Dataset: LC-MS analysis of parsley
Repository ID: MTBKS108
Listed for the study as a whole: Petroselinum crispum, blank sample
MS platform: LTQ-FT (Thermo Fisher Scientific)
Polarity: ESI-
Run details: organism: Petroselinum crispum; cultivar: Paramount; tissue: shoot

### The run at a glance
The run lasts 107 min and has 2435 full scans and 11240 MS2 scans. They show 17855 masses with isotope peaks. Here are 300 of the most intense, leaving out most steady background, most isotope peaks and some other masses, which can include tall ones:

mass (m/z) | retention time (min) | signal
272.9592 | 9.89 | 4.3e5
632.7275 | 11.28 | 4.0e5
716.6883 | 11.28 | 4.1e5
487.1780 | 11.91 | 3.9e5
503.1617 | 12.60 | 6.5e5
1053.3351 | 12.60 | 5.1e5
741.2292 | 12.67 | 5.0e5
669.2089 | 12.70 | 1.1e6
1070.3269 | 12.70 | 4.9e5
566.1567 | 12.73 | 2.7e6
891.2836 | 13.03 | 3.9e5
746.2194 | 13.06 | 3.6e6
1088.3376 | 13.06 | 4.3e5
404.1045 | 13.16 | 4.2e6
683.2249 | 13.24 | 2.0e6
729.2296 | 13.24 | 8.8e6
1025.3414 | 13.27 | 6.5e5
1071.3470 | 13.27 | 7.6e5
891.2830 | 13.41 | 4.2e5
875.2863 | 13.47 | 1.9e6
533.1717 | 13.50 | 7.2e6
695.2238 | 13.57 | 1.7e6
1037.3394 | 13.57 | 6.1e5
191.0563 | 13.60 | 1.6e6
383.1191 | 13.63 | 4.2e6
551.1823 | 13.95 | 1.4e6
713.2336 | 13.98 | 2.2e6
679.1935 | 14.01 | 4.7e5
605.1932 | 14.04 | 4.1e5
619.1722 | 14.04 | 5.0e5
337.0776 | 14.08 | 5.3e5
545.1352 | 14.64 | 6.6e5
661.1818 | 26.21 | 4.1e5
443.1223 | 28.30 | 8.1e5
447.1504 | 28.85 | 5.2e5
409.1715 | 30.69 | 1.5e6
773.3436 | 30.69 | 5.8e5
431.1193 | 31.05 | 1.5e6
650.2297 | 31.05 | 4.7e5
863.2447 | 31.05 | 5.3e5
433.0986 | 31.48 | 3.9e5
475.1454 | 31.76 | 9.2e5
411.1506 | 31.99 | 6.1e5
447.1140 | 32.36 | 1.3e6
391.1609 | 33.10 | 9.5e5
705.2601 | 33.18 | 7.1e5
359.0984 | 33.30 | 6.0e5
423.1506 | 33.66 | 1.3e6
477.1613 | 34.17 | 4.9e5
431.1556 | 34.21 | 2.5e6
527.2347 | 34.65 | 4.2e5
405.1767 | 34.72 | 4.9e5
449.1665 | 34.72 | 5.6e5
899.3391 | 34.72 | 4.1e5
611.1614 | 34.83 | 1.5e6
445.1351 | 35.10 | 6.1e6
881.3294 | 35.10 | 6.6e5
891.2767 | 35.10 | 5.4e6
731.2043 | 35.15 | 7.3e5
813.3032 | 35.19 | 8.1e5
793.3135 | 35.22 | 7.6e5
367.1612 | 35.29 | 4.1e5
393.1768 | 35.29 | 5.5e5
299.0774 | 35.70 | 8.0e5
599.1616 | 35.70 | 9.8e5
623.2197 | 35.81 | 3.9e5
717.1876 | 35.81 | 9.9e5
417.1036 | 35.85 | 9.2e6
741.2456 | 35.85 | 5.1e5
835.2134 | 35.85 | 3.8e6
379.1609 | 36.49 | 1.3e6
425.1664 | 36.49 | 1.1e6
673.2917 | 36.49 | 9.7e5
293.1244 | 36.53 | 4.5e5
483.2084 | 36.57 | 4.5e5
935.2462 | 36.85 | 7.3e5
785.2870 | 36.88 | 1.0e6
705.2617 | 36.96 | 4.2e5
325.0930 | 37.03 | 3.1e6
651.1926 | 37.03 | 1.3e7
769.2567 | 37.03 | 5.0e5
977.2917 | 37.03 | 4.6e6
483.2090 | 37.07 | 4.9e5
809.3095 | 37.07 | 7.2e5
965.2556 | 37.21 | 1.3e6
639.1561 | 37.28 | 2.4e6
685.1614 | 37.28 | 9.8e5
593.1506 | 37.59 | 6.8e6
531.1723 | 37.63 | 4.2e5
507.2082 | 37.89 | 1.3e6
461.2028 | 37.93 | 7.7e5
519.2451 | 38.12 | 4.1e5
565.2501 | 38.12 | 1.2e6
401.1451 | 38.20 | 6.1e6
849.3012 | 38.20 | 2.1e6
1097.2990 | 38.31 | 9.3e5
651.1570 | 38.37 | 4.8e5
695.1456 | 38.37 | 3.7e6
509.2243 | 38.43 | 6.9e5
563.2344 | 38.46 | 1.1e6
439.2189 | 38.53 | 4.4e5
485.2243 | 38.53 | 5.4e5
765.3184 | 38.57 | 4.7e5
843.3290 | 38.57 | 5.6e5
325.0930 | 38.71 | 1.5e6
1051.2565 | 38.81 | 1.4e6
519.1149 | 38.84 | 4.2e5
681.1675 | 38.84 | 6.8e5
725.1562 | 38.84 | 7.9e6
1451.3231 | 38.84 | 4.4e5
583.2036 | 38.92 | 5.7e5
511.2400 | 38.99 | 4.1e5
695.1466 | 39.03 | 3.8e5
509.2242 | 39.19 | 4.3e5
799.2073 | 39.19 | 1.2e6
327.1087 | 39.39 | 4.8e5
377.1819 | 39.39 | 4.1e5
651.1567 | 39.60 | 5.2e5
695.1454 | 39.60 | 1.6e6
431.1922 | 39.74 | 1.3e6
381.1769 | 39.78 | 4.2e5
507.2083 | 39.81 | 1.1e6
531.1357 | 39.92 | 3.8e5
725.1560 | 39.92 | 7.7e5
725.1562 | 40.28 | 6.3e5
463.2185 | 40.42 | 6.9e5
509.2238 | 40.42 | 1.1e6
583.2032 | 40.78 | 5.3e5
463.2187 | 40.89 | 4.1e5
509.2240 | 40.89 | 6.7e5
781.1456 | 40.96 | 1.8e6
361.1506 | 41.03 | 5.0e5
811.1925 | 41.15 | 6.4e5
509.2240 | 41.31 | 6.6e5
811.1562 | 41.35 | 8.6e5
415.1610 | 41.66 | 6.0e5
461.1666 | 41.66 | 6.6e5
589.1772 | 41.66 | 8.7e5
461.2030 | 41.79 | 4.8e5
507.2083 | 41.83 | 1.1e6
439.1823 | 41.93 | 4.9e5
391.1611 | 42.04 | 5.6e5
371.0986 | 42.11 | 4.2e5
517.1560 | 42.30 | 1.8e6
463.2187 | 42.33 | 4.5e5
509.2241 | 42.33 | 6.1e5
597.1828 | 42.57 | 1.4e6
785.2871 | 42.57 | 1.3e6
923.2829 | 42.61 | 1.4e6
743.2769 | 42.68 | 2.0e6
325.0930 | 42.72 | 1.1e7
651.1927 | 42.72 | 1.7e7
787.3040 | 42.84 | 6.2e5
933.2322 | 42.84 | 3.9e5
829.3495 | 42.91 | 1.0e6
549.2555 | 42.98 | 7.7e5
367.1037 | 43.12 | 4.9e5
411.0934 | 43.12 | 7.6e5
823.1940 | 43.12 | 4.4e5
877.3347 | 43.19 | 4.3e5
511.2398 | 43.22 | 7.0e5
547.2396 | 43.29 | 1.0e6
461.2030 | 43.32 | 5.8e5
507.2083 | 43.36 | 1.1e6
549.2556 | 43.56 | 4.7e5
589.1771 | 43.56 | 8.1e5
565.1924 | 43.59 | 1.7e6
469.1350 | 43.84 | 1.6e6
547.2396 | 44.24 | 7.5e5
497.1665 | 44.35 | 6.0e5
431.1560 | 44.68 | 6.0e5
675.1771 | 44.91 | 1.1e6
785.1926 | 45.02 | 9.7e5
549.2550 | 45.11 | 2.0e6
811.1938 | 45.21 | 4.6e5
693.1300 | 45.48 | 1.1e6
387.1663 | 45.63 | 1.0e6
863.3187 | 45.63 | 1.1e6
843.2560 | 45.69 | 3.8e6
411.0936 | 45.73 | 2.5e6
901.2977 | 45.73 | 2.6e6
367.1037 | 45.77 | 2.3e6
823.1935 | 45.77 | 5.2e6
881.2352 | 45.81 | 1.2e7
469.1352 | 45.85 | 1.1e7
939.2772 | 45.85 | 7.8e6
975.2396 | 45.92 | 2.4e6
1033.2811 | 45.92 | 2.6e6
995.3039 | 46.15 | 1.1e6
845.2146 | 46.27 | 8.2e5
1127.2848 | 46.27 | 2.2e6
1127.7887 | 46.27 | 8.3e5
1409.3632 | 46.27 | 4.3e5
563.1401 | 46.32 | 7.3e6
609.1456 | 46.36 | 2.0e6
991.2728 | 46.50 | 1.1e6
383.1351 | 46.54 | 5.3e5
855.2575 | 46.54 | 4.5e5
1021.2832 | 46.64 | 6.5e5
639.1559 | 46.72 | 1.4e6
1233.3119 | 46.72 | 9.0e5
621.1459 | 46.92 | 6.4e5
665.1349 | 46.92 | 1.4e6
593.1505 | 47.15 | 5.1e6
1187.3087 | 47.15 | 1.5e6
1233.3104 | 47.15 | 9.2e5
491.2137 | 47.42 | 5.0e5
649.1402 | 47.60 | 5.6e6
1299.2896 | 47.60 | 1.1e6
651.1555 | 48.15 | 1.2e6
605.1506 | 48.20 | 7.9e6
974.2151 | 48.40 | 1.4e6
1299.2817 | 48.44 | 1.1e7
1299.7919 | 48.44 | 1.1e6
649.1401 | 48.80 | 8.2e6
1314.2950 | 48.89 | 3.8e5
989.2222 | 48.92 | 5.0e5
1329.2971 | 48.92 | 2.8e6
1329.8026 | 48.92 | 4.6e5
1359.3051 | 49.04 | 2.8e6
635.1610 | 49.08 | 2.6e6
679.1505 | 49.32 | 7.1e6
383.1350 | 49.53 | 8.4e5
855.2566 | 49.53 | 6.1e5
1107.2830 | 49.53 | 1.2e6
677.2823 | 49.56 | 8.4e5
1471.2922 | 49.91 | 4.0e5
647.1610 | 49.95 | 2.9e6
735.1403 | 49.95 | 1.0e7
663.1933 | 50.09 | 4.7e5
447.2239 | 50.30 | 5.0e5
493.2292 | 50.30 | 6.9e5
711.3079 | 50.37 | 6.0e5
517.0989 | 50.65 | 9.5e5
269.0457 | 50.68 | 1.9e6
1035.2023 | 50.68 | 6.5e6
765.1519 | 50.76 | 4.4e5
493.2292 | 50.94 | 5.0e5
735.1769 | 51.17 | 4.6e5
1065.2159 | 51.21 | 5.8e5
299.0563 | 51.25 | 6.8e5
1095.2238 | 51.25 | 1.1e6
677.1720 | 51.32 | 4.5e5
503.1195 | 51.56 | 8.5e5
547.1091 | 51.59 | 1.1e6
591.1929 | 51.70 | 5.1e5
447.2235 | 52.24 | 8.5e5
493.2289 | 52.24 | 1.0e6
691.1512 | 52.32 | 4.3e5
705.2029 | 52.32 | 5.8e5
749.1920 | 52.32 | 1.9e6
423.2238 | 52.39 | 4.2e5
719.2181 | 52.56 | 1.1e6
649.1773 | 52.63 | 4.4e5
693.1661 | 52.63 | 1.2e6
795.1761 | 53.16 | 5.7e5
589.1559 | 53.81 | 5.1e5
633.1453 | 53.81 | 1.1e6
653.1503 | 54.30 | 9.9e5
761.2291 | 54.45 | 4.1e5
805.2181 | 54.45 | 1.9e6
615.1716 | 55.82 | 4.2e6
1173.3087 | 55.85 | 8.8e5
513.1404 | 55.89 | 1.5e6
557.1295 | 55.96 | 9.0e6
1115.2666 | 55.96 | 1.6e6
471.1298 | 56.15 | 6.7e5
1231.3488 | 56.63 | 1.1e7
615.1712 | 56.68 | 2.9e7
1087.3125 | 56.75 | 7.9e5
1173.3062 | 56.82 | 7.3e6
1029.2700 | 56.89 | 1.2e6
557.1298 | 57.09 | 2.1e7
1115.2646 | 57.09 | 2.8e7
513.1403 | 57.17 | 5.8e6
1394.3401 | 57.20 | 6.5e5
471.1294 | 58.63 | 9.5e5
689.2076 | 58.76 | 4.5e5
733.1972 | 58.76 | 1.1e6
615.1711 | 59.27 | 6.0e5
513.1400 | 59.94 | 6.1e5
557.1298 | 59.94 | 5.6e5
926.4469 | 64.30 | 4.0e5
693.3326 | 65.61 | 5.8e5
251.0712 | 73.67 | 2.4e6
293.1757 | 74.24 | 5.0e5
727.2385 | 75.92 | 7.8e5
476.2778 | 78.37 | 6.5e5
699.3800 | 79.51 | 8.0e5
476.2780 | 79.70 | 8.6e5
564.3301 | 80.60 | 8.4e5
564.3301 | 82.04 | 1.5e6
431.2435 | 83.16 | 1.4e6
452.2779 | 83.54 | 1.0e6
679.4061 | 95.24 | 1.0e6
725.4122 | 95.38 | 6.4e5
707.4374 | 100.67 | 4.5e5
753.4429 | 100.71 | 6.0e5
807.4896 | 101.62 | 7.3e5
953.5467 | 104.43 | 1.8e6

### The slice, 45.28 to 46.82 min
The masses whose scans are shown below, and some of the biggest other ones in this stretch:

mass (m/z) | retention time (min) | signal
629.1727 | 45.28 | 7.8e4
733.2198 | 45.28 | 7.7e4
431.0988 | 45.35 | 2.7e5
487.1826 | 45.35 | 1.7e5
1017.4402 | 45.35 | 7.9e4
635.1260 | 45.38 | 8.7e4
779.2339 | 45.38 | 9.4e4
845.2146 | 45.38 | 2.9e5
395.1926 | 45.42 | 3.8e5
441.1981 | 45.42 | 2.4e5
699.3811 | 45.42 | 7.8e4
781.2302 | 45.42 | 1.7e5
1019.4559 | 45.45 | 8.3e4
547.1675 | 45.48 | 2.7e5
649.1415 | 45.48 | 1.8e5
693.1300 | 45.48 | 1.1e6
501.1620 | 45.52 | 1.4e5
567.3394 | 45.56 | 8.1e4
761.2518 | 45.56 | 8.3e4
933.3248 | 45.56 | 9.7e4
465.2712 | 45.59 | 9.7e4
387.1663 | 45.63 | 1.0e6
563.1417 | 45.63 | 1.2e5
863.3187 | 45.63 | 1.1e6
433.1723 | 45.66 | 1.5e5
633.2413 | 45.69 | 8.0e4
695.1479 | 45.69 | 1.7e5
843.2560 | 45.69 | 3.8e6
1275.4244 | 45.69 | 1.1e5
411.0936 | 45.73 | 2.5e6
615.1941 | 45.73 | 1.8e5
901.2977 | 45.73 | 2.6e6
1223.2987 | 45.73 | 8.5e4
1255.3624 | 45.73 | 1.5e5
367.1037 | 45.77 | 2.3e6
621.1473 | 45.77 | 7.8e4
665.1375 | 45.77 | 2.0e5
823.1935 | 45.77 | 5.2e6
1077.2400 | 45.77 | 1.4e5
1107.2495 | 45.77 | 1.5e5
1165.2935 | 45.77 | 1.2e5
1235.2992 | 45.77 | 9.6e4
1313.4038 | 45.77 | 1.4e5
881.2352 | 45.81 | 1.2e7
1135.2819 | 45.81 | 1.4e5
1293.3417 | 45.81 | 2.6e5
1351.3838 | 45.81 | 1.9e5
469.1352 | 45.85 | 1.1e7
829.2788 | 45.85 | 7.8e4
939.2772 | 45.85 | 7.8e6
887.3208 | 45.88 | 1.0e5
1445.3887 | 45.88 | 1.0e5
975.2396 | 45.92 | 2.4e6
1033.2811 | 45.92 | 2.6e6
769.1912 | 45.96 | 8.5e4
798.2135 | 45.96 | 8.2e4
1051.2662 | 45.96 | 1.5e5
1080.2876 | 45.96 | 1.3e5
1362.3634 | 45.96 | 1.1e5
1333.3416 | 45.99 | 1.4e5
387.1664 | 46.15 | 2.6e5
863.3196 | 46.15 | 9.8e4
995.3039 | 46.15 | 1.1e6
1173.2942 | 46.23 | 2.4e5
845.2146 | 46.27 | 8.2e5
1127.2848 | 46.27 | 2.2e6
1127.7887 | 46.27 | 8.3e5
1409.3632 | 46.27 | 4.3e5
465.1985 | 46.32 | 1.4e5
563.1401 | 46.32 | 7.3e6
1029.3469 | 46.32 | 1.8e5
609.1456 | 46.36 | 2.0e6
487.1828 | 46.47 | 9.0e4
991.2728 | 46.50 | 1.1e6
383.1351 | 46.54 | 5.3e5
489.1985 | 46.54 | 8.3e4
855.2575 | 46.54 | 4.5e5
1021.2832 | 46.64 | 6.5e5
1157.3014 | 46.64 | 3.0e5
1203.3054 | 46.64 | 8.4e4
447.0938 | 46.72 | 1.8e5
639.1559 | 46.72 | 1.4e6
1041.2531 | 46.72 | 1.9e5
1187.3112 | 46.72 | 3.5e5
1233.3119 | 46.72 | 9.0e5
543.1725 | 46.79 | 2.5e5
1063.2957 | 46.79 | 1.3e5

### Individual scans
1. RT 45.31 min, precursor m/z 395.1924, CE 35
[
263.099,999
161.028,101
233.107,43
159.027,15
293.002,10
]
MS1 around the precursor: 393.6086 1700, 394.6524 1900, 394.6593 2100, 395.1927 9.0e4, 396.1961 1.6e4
Tentative composition C17H31O10-. This ion alone may not settle the call.

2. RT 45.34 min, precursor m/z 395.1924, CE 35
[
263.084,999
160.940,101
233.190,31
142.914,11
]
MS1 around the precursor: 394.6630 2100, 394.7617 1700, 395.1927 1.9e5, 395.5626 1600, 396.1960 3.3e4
Tentative composition C17H31O10-. This ion alone may not settle the call. Much of the strong signal is not assigned to this ion.

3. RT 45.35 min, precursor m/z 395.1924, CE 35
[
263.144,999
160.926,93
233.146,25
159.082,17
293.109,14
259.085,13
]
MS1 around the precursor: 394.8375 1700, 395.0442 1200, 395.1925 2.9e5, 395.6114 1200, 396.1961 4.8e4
Tentative composition C17H31O10-. Much of the strong signal is not assigned to this ion.

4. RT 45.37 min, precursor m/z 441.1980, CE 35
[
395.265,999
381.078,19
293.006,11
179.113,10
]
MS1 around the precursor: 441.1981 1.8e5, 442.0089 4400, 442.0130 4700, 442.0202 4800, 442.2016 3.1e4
Tentative composition C18H33O12-. This scan alone may not settle the call. Much of the strong signal is not assigned to this ion.

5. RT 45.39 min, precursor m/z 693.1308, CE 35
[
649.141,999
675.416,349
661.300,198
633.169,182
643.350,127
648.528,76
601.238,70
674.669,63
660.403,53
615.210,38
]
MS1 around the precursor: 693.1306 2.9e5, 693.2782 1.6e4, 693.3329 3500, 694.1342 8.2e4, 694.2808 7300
Tentative composition C30H29O19-. (p = 0.54).
Peaks:
  649.141: C29H29O17- (loss of CO2)

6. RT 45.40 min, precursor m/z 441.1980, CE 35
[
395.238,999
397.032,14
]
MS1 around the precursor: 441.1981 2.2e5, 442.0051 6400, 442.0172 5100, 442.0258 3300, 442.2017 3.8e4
Tentative composition C18H33O12-. This scan alone may not settle the call. Much of the strong signal is not assigned to this ion.

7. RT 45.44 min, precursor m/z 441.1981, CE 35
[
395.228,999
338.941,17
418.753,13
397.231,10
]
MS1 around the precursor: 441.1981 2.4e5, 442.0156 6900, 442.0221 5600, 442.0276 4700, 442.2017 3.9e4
Tentative composition C18H33O12-. This scan alone may not settle the call. Much of the strong signal is not assigned to this ion.

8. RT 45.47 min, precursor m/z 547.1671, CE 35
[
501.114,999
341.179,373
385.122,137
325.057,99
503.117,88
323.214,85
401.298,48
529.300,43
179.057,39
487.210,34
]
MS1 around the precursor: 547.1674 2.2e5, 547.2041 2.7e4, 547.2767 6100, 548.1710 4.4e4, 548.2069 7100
Tentative composition C23H31O15-. This scan alone may not settle the call. Much of the strong signal is not assigned to this ion.

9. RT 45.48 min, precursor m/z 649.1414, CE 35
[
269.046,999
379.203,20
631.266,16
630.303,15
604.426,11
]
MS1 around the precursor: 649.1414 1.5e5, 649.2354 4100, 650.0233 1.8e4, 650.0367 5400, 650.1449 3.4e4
Tentative composition C29H29O17-. (p = 0.62).
Possible structures for C29H30O17 [M-H]- (probability):
  0.26 Malonylapiin, O=C(O)CC(=O)OCC1OC(Oc2cc(O)c3c(=O)cc(-c4ccc(O)cc4)oc3c2)C(OC2OCC(O)(CO)C2O)C(O)C1O
  0.07 Apigenin 7-O-(6''-malonyl-apiosyl-glucoside), O=C(O)CC(=O)OCC1OC(OCC2OC(Oc3cc(O)c4c(=O)cc(-c5ccc(O)cc5)oc4c3)C(O)C(O)C2O)C(O)C1O
  0.03 O=C(O)CC(=O)OCC1(O)COC(OC2C(Oc3cc(O)c4c(=O)cc(-c5ccc(O)cc5)oc4c3)OC(CO)C(O)C2O)C1O
  0.64 other
Peaks:
  269.046: C15H9O5-

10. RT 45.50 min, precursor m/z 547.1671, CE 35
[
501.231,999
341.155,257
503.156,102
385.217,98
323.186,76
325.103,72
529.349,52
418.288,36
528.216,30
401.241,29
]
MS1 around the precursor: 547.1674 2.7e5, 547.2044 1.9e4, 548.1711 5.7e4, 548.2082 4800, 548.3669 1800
Tentative composition C23H31O15-. This scan alone may not settle the call. Much of the strong signal is not assigned to this ion.

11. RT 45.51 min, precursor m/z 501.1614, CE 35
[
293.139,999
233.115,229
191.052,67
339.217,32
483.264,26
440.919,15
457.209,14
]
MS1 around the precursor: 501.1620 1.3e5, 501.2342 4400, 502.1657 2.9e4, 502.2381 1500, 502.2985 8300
Tentative composition C22H29O13-. This ion alone may not settle the call. (p = 0.71).
Peaks:
  293.139: C16H21O5-

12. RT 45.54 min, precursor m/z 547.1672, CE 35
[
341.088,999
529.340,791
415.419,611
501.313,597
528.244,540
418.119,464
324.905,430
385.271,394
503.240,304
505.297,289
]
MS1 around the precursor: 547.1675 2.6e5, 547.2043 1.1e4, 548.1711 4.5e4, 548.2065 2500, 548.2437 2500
Tentative composition C23H31O15-. This scan alone may not settle the call. Much of the strong signal is not assigned to this ion.

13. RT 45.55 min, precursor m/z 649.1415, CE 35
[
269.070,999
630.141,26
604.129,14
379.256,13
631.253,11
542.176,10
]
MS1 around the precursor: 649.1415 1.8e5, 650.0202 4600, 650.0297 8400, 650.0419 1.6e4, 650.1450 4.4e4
Formula candidates: C37H24F3N2O4S-, score 0.25.

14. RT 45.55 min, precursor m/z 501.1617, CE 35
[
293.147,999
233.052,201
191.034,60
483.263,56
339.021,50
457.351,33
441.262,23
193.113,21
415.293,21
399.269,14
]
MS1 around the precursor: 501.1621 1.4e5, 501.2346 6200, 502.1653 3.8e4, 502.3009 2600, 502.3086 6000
Tentative composition C22H29O13-. This ion alone may not settle the call.

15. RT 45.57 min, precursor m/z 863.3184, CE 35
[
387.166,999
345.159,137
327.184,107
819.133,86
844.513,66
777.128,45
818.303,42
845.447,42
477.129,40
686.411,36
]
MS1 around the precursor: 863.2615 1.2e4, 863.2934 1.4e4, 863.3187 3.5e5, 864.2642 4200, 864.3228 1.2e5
Tentative composition C38H55O22-. (p = 0.56).
Peaks:
  387.166: C18H27O9-

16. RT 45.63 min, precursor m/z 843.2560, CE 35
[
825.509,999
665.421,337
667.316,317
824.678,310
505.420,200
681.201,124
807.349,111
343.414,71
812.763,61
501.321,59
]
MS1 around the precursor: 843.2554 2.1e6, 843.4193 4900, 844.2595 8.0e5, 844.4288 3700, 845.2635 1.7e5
Tentative composition C37H47O22-. Much of the strong signal is not assigned to this ion.

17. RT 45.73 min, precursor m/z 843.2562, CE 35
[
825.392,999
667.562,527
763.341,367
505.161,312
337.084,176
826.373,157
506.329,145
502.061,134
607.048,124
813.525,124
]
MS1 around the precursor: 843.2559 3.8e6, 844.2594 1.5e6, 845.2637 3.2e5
Tentative composition C37H47O22-. Much of the strong signal is not assigned to this ion.

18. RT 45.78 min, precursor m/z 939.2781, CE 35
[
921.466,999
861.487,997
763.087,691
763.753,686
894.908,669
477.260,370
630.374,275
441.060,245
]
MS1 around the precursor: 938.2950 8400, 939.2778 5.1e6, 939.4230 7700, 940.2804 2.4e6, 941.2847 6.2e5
Tentative composition C42H51O24-. This scan alone may not settle the call. Much of the strong signal is not assigned to this ion.

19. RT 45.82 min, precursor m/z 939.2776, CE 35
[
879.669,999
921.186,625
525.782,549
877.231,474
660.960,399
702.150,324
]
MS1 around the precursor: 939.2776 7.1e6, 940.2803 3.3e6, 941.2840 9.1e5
Tentative composition C42H51O24-. This scan alone may not settle the call. Much of the strong signal is not assigned to this ion.

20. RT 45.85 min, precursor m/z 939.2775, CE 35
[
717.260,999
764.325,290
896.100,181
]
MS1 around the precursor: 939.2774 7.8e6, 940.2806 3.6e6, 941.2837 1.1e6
Tentative composition C42H51O24-. This scan alone may not settle the call. (p = 0.78).
Peaks:
  717.260: C32H45O18-

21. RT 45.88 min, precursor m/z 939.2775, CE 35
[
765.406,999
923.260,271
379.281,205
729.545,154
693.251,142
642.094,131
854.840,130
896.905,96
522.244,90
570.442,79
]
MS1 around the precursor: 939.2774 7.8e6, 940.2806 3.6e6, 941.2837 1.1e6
Tentative composition C42H51O24-. This scan alone may not settle the call. Much of the strong signal is not assigned to this ion.

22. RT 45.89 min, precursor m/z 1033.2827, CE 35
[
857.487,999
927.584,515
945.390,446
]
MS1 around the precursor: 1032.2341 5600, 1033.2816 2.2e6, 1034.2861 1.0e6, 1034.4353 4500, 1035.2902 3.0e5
Tentative composition C47H53O26-. This scan alone may not settle the call. Much of the strong signal is not assigned to this ion.

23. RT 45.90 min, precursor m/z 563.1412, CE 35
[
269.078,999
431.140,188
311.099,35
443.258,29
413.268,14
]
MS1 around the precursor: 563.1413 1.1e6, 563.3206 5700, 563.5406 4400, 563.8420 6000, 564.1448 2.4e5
Tentative composition C26H27O14-. This scan alone may not settle the call. Much of the strong signal is not assigned to this ion.

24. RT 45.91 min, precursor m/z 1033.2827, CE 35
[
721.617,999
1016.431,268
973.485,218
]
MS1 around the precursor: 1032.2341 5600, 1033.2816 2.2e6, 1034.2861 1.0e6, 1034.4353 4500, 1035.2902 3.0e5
Tentative composition C47H53O26-. This scan alone may not settle the call. Much of the strong signal is not assigned to this ion.

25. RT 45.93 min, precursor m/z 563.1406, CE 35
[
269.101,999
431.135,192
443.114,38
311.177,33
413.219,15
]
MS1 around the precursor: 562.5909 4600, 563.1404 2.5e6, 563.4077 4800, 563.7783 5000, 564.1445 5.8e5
Tentative composition C26H27O14-. This scan alone may not settle the call.

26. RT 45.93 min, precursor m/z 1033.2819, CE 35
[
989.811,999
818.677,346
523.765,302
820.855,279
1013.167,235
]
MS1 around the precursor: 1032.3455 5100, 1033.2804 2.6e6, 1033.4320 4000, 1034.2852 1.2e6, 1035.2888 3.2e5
Tentative composition C47H53O26-. This scan alone may not settle the call. Much of the strong signal is not assigned to this ion.

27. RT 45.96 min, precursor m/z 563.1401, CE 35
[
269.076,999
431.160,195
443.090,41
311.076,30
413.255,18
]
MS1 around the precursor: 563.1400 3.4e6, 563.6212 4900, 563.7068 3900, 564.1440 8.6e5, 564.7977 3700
Tentative composition C26H27O14-. This scan alone may not settle the call. Much of the strong signal is not assigned to this ion.

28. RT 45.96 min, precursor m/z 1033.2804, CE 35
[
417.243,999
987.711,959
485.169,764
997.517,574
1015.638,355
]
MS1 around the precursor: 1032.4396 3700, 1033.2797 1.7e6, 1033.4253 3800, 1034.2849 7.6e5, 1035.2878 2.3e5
Tentative composition C47H53O26-. This scan alone may not settle the call. Much of the strong signal is not assigned to this ion.

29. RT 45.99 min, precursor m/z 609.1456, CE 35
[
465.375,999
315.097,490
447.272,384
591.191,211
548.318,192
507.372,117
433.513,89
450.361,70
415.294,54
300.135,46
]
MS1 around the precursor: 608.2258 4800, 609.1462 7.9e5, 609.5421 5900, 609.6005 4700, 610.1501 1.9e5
Comes out with scan 23, and the two masses fit one molecule, C26H28O14, as [M-H]- there and [M+HCOO]- here. The ion is then C27H29O16-.

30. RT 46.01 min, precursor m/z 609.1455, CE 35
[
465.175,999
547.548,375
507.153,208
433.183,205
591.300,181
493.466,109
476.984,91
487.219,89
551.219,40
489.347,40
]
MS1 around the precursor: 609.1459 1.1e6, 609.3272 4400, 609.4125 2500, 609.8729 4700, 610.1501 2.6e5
Appears at about the same time as scan 23, and the two masses fit one molecule, C26H28O14, as [M-H]- there and [M+HCOO]- here. So this ion is probably C27H29O16-.

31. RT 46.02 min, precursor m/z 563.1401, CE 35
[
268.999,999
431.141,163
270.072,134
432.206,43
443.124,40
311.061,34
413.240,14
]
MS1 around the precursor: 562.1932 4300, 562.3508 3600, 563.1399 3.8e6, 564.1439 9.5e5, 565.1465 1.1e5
Tentative composition C26H27O14-. This scan alone may not settle the call. (p = 0.71).
Possible structures for C25H26O12 [M+HCOO]- (probability):
  0.28 6'-Malonyl-3-Glu Medicarpin (NMR), COc1ccc2c(c1)OC1c3ccc(OC4OC(COC(=O)CC(=O)O)C(O)C(O)C4O)cc3OCC21
  0.72 other

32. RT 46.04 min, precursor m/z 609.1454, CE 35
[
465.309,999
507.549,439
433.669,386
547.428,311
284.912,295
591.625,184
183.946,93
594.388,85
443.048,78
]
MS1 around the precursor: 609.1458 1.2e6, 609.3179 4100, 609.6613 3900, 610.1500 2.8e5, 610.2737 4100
Appears at about the same time as scan 23, and together they fit one molecule, C26H28O14, as [M-H]- there and [M+HCOO]- here. The ion is then C27H29O16-.

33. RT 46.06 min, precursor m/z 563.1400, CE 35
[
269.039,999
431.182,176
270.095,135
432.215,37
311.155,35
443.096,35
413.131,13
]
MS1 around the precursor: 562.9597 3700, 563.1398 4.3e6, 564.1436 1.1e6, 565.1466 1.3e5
Likely formula C26H28O14 ([M-H]-, ion C26H27O14-). This scan alone may not settle the call. (p = 0.70).
Possible structures for C26H28O14 [M-H]- (probability):
  0.23 Apiin, O=c1cc(-c2ccc(O)cc2)oc2cc(OC3OC(CO)C(O)C(O)C3OC3OCC(O)(CO)C3O)cc(O)c12
  0.06 O=c1cc(-c2ccc(O)cc2)oc2cc(OC3OC(CO)C(OC4OCC(O)(CO)C4O)C(O)C3O)cc(O)c12
  0.05 O=c1cc(-c2ccc(OC3OC(CO)C(OC4OC(CO)C(O)C4O)C(O)C3O)cc2)oc2cc(O)cc(O)c12
  0.05 lucidin 3-O-beta-primveroside, O=C1c2ccccc2C(=O)c2c1cc(OC1OC(COC3OCC(O)C(O)C3O)C(O)C(O)C1O)c(CO)c2O
  0.04 O=c1cc(-c2ccc(O)cc2)oc2cc(OC3OC(CO)C(O)C(O)C3OC3OCC(O)C(O)C3O)cc(O)c12
  0.57 other

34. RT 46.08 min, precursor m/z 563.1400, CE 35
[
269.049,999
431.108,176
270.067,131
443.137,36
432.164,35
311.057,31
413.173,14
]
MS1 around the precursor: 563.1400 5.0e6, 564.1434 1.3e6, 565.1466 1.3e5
Tentative composition C26H27O14-. This scan alone may not settle the call.

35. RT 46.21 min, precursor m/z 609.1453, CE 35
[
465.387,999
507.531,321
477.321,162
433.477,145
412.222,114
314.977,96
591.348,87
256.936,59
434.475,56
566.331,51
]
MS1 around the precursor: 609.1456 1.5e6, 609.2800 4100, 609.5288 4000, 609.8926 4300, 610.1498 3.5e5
Elutes with scan 33, and the two masses fit one molecule, C26H28O14, as [M-H]- there and [M+HCOO]- here. So this ion is probably C27H29O16-.

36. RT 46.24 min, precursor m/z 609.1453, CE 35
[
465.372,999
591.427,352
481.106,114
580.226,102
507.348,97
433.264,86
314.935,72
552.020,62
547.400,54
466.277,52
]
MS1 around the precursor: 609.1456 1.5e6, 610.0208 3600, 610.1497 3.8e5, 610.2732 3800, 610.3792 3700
Elutes with scan 33, and together they fit one molecule, C26H28O14, as [M-H]- there and [M+HCOO]- here. So this ion is probably C27H29O16-.

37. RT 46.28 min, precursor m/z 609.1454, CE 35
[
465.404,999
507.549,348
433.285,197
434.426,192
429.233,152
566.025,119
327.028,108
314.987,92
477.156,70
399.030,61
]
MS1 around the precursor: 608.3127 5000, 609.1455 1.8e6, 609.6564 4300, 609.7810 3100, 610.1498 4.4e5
This mass peaks at the same time as that of scan 33, and together they fit one molecule, C26H28O14, as [M-H]- there and [M+HCOO]- here. The ion is then C27H29O16-.

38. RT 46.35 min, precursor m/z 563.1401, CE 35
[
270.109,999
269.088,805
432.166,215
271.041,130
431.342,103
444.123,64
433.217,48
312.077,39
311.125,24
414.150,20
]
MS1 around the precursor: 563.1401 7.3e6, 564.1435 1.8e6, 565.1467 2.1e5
Tentative composition C26H27O14-. This scan alone may not settle the call.

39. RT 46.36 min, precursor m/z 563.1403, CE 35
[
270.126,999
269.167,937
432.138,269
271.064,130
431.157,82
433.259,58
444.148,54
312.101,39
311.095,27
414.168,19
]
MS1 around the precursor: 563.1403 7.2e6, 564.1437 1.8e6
Tentative composition C26H27O14-. This scan alone may not settle the call. Much of the strong signal is not assigned to this ion.

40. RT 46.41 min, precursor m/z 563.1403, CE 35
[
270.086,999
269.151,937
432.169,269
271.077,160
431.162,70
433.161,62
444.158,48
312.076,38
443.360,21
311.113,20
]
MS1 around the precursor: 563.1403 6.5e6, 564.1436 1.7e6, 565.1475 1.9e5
Ion formula C26H27O14-; adduct and structure open. This scan alone may not settle the call. Much of the strong signal is not assigned to this ion.

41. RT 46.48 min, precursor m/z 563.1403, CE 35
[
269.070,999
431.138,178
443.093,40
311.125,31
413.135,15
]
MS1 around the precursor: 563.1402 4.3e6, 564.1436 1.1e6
Tentative composition C26H27O14-. This scan alone may not settle the call. Much of the strong signal is not assigned to this ion.

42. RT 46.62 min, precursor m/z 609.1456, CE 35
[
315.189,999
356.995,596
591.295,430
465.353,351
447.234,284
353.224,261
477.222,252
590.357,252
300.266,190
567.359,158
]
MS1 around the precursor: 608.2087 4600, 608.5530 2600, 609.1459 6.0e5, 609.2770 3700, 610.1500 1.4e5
This mass peaks at the same time as that of scan 33, and the two masses fit one molecule, C26H28O14, as [M-H]- there and [M+HCOO]- here. The ion is then C27H29O16-.

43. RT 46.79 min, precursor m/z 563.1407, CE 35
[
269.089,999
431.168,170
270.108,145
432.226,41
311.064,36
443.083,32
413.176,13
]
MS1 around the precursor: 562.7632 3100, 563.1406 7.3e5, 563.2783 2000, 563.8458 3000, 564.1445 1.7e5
Ion formula C26H27O14-; adduct and structure open. This scan alone may not settle the call.

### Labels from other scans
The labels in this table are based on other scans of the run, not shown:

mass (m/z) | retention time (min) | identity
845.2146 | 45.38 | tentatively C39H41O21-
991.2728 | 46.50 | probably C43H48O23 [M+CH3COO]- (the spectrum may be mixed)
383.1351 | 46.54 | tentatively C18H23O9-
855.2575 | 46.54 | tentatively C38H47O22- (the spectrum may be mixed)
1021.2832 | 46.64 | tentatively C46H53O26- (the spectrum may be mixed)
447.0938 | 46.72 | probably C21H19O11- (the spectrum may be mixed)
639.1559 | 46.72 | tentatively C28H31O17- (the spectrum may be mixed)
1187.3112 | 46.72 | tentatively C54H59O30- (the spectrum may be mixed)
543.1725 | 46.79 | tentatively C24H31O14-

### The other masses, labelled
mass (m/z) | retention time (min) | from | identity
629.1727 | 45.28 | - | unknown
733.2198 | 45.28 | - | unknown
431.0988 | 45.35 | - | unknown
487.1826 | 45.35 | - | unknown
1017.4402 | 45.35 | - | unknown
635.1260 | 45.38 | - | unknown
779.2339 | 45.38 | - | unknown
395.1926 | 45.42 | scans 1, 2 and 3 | tentatively C17H31O10-
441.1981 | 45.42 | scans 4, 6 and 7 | tentatively C18H33O12- (the spectrum may be mixed)
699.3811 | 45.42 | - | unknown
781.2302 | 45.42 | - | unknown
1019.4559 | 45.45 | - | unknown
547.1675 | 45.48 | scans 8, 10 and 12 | tentatively C23H31O15- (the spectrum may be mixed)
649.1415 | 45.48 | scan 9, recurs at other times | tentatively C29H29O17- (perhaps background, or a peak's tail)
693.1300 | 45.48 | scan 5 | tentatively C30H29O19-
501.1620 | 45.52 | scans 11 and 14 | tentatively C22H29O13-
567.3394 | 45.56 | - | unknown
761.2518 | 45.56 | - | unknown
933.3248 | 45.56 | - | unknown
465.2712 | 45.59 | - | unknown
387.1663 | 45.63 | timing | probably an in-source fragment of the molecule that gives 863.3187 (tentatively C38H55O22-)
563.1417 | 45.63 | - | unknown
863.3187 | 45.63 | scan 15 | tentatively C38H55O22-
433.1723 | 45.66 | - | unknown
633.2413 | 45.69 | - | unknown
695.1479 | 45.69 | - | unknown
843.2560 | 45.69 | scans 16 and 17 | tentatively C37H47O22- (the spectrum may be mixed)
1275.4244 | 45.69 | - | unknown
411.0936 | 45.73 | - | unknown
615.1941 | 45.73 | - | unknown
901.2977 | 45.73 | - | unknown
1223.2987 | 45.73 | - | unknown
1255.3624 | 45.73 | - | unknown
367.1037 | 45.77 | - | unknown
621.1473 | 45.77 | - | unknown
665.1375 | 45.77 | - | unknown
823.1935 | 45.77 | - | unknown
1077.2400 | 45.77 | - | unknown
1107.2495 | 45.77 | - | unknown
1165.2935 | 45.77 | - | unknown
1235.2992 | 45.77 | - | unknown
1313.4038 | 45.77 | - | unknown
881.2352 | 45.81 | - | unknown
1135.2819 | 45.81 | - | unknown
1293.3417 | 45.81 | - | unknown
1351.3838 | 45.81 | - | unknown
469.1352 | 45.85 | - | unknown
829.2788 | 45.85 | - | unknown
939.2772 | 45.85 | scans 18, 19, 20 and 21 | tentatively C42H51O24- (the spectrum may be mixed)
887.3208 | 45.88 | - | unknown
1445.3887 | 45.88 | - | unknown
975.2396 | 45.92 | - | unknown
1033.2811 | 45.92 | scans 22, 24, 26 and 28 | tentatively C47H53O26- (the spectrum may be mixed)
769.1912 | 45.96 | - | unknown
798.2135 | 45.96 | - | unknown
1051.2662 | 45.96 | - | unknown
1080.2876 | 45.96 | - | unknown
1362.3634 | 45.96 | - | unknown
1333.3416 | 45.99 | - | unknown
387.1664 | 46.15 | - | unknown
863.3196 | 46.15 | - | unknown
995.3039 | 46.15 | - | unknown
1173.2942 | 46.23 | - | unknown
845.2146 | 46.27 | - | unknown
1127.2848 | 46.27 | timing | probably [2M-H]- of the molecule that gives 563.1401 (C26H28O14)
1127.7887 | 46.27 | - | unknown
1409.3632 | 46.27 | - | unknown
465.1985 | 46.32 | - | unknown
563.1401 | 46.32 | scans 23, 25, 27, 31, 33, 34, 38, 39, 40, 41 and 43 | probably C26H28O14 [M-H]-
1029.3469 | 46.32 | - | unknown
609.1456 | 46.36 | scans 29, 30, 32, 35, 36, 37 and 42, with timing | probably [M+HCOO]- of the molecule that gives 563.1401 (C26H28O14)
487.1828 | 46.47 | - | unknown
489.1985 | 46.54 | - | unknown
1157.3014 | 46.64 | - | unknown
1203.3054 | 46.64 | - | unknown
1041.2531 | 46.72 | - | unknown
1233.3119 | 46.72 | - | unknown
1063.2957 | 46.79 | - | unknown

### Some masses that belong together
- At 46.32 min, 3 masses probably come from one molecule, C26H28O14: 563.1401 [M-H]-, 609.1456 [M+HCOO]- and 1127.2848 [2M-H]-.